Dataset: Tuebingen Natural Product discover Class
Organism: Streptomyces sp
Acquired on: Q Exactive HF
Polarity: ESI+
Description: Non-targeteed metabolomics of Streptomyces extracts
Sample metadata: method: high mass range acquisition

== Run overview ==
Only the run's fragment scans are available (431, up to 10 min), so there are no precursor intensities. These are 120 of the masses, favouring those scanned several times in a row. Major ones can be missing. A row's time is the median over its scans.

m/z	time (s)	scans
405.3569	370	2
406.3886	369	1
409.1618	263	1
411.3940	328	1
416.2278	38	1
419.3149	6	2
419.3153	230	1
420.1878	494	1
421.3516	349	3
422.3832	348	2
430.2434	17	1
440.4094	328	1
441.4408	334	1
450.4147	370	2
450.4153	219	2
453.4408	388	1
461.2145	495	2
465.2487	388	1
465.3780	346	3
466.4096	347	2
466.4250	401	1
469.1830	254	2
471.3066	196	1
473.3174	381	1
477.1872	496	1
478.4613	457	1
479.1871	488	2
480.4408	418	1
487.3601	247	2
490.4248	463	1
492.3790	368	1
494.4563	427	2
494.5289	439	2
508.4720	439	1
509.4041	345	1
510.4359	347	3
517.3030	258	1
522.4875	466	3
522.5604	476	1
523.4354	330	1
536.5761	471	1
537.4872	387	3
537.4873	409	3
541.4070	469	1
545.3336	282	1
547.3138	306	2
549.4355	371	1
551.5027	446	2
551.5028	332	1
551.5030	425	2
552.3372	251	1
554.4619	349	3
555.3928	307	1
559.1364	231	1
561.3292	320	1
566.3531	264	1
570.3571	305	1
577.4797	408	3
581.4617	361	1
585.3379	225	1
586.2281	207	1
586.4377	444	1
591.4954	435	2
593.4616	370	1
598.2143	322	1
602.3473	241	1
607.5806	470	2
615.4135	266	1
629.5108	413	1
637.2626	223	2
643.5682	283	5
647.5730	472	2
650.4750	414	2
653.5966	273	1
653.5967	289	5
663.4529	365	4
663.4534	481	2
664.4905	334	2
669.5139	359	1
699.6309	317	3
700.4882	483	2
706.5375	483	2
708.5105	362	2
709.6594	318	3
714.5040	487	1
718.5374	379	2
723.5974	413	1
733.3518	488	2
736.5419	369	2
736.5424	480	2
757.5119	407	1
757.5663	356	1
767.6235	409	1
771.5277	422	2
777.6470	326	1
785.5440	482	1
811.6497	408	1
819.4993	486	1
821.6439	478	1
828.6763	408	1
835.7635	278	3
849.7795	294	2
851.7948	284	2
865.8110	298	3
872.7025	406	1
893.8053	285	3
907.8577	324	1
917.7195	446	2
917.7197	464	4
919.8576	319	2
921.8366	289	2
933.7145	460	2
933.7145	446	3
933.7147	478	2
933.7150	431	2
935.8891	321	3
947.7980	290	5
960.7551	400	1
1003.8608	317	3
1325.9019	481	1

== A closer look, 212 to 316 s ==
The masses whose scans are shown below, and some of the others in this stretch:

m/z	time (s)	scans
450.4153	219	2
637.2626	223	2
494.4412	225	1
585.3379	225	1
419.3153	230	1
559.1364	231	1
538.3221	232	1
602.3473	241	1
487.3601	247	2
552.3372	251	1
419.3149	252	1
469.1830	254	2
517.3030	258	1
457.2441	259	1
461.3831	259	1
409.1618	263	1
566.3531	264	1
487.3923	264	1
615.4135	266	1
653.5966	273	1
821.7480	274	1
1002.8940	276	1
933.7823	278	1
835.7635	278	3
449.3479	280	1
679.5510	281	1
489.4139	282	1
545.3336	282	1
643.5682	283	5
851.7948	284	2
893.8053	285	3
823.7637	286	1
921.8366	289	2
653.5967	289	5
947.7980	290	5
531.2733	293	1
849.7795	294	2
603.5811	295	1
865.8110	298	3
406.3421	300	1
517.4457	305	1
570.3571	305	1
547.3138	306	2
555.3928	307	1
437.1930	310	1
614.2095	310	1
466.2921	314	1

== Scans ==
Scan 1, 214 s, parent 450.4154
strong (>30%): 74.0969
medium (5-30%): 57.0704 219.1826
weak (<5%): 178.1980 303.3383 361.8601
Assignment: Low-mass fragments fit 74.0969 C4H12N+, 57.0704 C4H9+.

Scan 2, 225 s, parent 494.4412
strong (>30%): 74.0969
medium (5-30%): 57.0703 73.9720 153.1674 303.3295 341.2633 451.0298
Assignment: Low-mass fragments fit 74.0969 C4H12N+, 57.0703 C4H9+.

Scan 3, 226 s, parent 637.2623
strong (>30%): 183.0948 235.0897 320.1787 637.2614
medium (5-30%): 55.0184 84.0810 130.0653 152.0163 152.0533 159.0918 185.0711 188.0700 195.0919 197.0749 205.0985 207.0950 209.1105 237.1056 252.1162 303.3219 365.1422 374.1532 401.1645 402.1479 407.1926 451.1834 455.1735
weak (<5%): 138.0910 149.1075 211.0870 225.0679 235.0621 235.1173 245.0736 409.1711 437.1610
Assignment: Low-mass fragments fit 159.0918 C10H11N2+, 130.0653 C9H8N+, 84.0810 C5H10N+.

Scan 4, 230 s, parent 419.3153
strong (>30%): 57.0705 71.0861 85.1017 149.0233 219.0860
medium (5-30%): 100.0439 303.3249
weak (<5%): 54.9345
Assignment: C26H43O4+; most likely C26H42O4 as [M+H]+. No structure assigned. Confidence 0.96. Class: Benzene and substituted derivatives.
Peak assignments:
  m/z 57.0705 C4H9+
  m/z 71.0861 C5H11+
  m/z 85.1017 C6H13+
  m/z 149.0233 C8H5O3+

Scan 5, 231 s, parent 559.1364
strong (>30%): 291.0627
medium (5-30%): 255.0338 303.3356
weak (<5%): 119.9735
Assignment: Ion formula probably C32H24NaO8+. Confidence 0.61. Class: Anthracenes.
Peak assignments:
  m/z 291.0627 C16H12NaO4+

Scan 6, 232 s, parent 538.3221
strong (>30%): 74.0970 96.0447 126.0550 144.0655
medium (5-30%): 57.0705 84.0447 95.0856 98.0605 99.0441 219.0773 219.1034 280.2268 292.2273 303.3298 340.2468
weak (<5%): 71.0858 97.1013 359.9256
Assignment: C25H48NO11+; most likely C25H47NO11 as [M+H]+. No structure assigned. Confidence 0.96. Class: Organooxygen compounds.
Possible structures for C25H47NO11 [M+H]+ (probability):
  CCCCCCCCCCCCC(=O)NC1C(O)OC(CO)C(OC2OC(CO)C(O)C(O)C2O)C1O (in silico) 0.09
  CCCCCCCCCCCCC(=O)NC1C(OC2OC(CO)C(O)C(O)C2O)OC(CO)C(O)C1O (in silico) 0.04
  not listed 0.87
Peak assignments:
  m/z 57.0705 C4H9+
  m/z 71.0858 C5H11+
  m/z 74.0970 C4H12N+
  m/z 84.0447 C4H6NO+
  m/z 95.0856 C7H11+
  m/z 96.0447 C5H6NO+
  m/z 97.1013 C7H13+
  m/z 98.0605 C5H8NO+
  m/z 99.0441 C5H7O2+
  m/z 126.0550 C6H8NO2+
  m/z 144.0655 C6H10NO3+
  m/z 280.2268 C17H30NO2+
  m/z 292.2273 C18H30NO2+

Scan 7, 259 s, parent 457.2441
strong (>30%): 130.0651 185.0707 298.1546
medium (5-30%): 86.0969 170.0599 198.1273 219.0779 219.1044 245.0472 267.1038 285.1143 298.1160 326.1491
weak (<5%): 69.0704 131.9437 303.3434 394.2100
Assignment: C24H33N4O5+; most likely C24H32N4O5 as [M+H]+. No structure assigned. Confidence 0.92.
Peak assignments:
  m/z 86.0969 C5H12N+
  m/z 130.0651 C9H8N+
  m/z 170.0599 C11H8NO+
  m/z 185.0707 C11H9N2O+
  m/z 198.1273 C14H16N+
  m/z 298.1546 C17H20N3O2+ (C7H13NO3 lost)

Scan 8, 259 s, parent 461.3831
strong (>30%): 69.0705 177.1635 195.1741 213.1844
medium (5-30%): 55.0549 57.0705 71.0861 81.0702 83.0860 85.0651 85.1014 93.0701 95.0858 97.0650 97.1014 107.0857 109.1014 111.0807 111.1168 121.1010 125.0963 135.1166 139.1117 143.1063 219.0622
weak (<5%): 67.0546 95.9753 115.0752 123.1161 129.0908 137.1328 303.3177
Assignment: The ion is C26H53O6+. Confidence 0.96.
Peak assignments:
  m/z 55.0549 C4H7+
  m/z 57.0705 C4H9+
  m/z 69.0705 C5H9+
  m/z 71.0861 C5H11+
  m/z 81.0702 C6H9+
  m/z 83.0860 C6H11+
  m/z 85.0651 C5H9O+
  m/z 85.1014 C6H13+
  m/z 93.0701 C7H9+
  m/z 95.0858 C7H11+
  m/z 97.0650 C6H9O+
  m/z 97.1014 C7H13+
  m/z 107.0857 C8H11+
  m/z 109.1014 C8H13+
  m/z 111.0807 C7H11O+
  m/z 111.1168 C8H15+
  m/z 115.0752 C6H11O2+
  m/z 121.1010 C9H13+
  m/z 125.0963 C8H13O+
  m/z 129.0908 C7H13O2+
  m/z 135.1166 C10H15+
  m/z 139.1117 C9H15O+
  m/z 143.1063 C8H15O2+
  m/z 177.1635 C13H21+
  m/z 195.1741 C13H23O+
  m/z 213.1844 C13H25O2+

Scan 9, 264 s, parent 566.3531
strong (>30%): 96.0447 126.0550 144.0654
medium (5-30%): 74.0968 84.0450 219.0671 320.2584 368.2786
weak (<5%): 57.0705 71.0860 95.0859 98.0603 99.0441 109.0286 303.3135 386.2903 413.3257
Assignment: C27H52NO11+; most likely C27H51NO11 as [M+H]+. No structure assigned. Confidence 0.96. Class: Organooxygen compounds.
Peak assignments:
  m/z 57.0705 C4H9+
  m/z 74.0968 C4H12N+
  m/z 84.0450 C4H6NO+
  m/z 96.0447 C5H6NO+
  m/z 98.0603 C5H8NO+
  m/z 99.0441 C5H7O2+
  m/z 109.0286 C6H5O2+
  m/z 126.0550 C6H8NO2+
  m/z 144.0654 C6H10NO3+
  m/z 386.2903 C21H40NO5+ (C6H12O6 lost)

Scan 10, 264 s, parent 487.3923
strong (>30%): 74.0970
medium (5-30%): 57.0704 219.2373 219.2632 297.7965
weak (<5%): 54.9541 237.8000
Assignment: Low-mass fragments fit 74.0970 C4H12N+, 57.0704 C4H9+. Ranked ion formulas (unconfirmed): C27H55N2O3S+, score 0.21.

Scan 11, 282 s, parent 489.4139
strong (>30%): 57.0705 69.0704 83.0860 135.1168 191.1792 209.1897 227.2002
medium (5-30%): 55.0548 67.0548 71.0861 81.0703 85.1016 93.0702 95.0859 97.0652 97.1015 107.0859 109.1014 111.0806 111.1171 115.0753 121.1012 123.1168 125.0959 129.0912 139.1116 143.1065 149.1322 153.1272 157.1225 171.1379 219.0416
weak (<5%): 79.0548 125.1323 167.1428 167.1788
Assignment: The ion is C28H57O6+. Confidence 1.00.
Peak assignments:
  m/z 55.0548 C4H7+
  m/z 57.0705 C4H9+
  m/z 67.0548 C5H7+
  m/z 69.0704 C5H9+
  m/z 71.0861 C5H11+
  m/z 79.0548 C6H7+
  m/z 81.0703 C6H9+
  m/z 83.0860 C6H11+
  m/z 85.1016 C6H13+
  m/z 93.0702 C7H9+
  m/z 95.0859 C7H11+
  m/z 97.0652 C6H9O+
  m/z 97.1015 C7H13+
  m/z 107.0859 C8H11+
  m/z 109.1014 C8H13+
  m/z 111.0806 C7H11O+
  m/z 111.1171 C8H15+
  m/z 115.0753 C6H11O2+
  m/z 121.1012 C9H13+
  m/z 123.1168 C9H15+
  m/z 125.0959 C8H13O+
  m/z 125.1323 C9H17+
  m/z 129.0912 C7H13O2+
  m/z 135.1168 C10H15+
  m/z 139.1116 C9H15O+
  m/z 143.1065 C8H15O2+
  m/z 149.1322 C11H17+
  m/z 153.1272 C10H17O+
  m/z 157.1225 C9H17O2+
  m/z 167.1428 C11H19O+
  m/z 167.1788 C12H23+
  m/z 171.1379 C10H19O2+
  m/z 191.1792 C14H23+
  m/z 209.1897 C14H25O+
  m/z 227.2002 C14H27O2+

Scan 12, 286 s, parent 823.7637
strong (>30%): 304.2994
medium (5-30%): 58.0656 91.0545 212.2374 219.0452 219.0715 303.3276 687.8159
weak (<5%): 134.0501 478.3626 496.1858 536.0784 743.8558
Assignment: Low-mass fragments fit 91.0545 C7H7+, 58.0656 C3H8N+.

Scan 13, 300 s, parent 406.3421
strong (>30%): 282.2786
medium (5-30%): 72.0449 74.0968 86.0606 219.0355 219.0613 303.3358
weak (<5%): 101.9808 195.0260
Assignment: Low-mass fragments fit 86.0606 C4H8NO+, 74.0968 C4H12N+, 72.0449 C3H6NO+.

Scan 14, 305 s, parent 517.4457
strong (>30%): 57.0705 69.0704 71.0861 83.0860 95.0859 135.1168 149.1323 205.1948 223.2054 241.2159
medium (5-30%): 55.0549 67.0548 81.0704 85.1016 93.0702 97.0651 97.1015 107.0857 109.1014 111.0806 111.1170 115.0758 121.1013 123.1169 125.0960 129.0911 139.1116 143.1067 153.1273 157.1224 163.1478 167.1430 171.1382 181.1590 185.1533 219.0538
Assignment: The ion is C30H61O6+. Confidence 0.99. Class: Fatty Acyls.
Peak assignments:
  m/z 55.0549 C4H7+
  m/z 57.0705 C4H9+
  m/z 67.0548 C5H7+
  m/z 69.0704 C5H9+
  m/z 71.0861 C5H11+
  m/z 81.0704 C6H9+
  m/z 83.0860 C6H11+
  m/z 85.1016 C6H13+
  m/z 93.0702 C7H9+
  m/z 95.0859 C7H11+
  m/z 97.0651 C6H9O+
  m/z 97.1015 C7H13+
  m/z 107.0857 C8H11+
  m/z 109.1014 C8H13+
  m/z 111.0806 C7H11O+
  m/z 111.1170 C8H15+
  m/z 115.0758 C6H11O2+
  m/z 121.1013 C9H13+
  m/z 123.1169 C9H15+
  m/z 125.0960 C8H13O+
  m/z 129.0911 C7H13O2+
  m/z 135.1168 C10H15+
  m/z 139.1116 C9H15O+
  m/z 143.1067 C8H15O2+
  m/z 149.1323 C11H17+
  m/z 153.1273 C10H17O+
  m/z 157.1224 C9H17O2+
  m/z 163.1478 C12H19+
  m/z 167.1430 C11H19O+
  m/z 171.1382 C10H19O2+
  m/z 181.1590 C12H21O+
  m/z 185.1533 C11H21O2+
  m/z 205.1948 C15H25+
  m/z 223.2054 C15H27O+
  m/z 241.2159 C15H29O2+

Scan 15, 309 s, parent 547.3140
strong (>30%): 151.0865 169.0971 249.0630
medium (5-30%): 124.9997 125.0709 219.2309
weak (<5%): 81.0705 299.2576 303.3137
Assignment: Low-mass fragments fit 169.0971 C8H13N2O2+, 151.0865 C8H11N2O+, 125.0709 C6H9N2O+.

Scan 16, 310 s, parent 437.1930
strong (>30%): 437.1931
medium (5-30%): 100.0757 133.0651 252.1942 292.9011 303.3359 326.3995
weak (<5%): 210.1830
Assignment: Ion formula probably C24H30NaO6+. This scan alone may not settle the call.

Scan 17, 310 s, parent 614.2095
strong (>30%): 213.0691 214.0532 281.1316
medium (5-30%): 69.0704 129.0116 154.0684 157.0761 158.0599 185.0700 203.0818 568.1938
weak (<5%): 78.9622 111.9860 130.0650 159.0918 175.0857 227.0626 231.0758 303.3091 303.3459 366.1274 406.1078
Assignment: Low-mass fragments fit 158.0599 C10H8NO+, 157.0761 C10H9N2+, 69.0704 C5H9+.

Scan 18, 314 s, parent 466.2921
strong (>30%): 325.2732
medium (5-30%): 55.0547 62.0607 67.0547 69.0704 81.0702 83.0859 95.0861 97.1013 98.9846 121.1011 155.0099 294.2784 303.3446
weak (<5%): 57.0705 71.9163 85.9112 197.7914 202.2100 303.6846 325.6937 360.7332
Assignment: LPE 17:1, C22H44NO7P, [M+H]+; lysophosphatidylethanolamine by its class-specific fragments.
Peak assignments:
  m/z 55.0547 C4H7+
  m/z 57.0705 C4H9+
  m/z 62.0607 C2H8NO+
  m/z 67.0547 C5H7+
  m/z 69.0704 C5H9+
  m/z 81.0702 C6H9+
  m/z 83.0859 C6H11+
  m/z 95.0861 C7H11+
  m/z 97.1013 C7H13+
  m/z 98.9846 H4O4P+
  m/z 121.1011 C9H13+
  m/z 155.0099 C3H8O5P+
  m/z 325.2732 C20H37O3+ (C2H8NO4P lost)

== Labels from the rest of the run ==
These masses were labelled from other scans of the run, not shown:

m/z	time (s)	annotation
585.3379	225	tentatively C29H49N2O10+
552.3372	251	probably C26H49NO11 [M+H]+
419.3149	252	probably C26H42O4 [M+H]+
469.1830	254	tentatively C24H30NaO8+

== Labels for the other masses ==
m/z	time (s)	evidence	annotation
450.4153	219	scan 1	unassigned
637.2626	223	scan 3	unassigned
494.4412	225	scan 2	unassigned
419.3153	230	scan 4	probably C26H42O4 [M+H]+
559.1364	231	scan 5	tentatively C32H24NaO8+
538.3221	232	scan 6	probably C25H47NO11 [M+H]+
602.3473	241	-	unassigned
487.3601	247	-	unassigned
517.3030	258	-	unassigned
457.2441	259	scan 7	probably C24H32N4O5 [M+H]+
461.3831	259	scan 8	C26H53O6+
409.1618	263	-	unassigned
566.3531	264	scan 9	probably C27H51NO11 [M+H]+
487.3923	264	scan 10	unassigned
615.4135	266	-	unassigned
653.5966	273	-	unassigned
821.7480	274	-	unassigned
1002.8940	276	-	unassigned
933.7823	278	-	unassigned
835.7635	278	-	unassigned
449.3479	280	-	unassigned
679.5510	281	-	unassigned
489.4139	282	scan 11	C28H57O6+
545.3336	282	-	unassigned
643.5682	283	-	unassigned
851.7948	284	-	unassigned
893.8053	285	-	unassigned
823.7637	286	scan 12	unassigned
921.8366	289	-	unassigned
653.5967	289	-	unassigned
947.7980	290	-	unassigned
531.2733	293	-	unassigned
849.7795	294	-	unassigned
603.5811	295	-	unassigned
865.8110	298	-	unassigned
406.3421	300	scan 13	unassigned
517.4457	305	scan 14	C30H61O6+
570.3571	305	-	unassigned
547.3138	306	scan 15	unassigned
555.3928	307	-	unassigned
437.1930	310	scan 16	tentatively C24H30NaO6+
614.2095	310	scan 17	unassigned
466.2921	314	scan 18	LPE 17:1, C22H44NO7P [M+H]+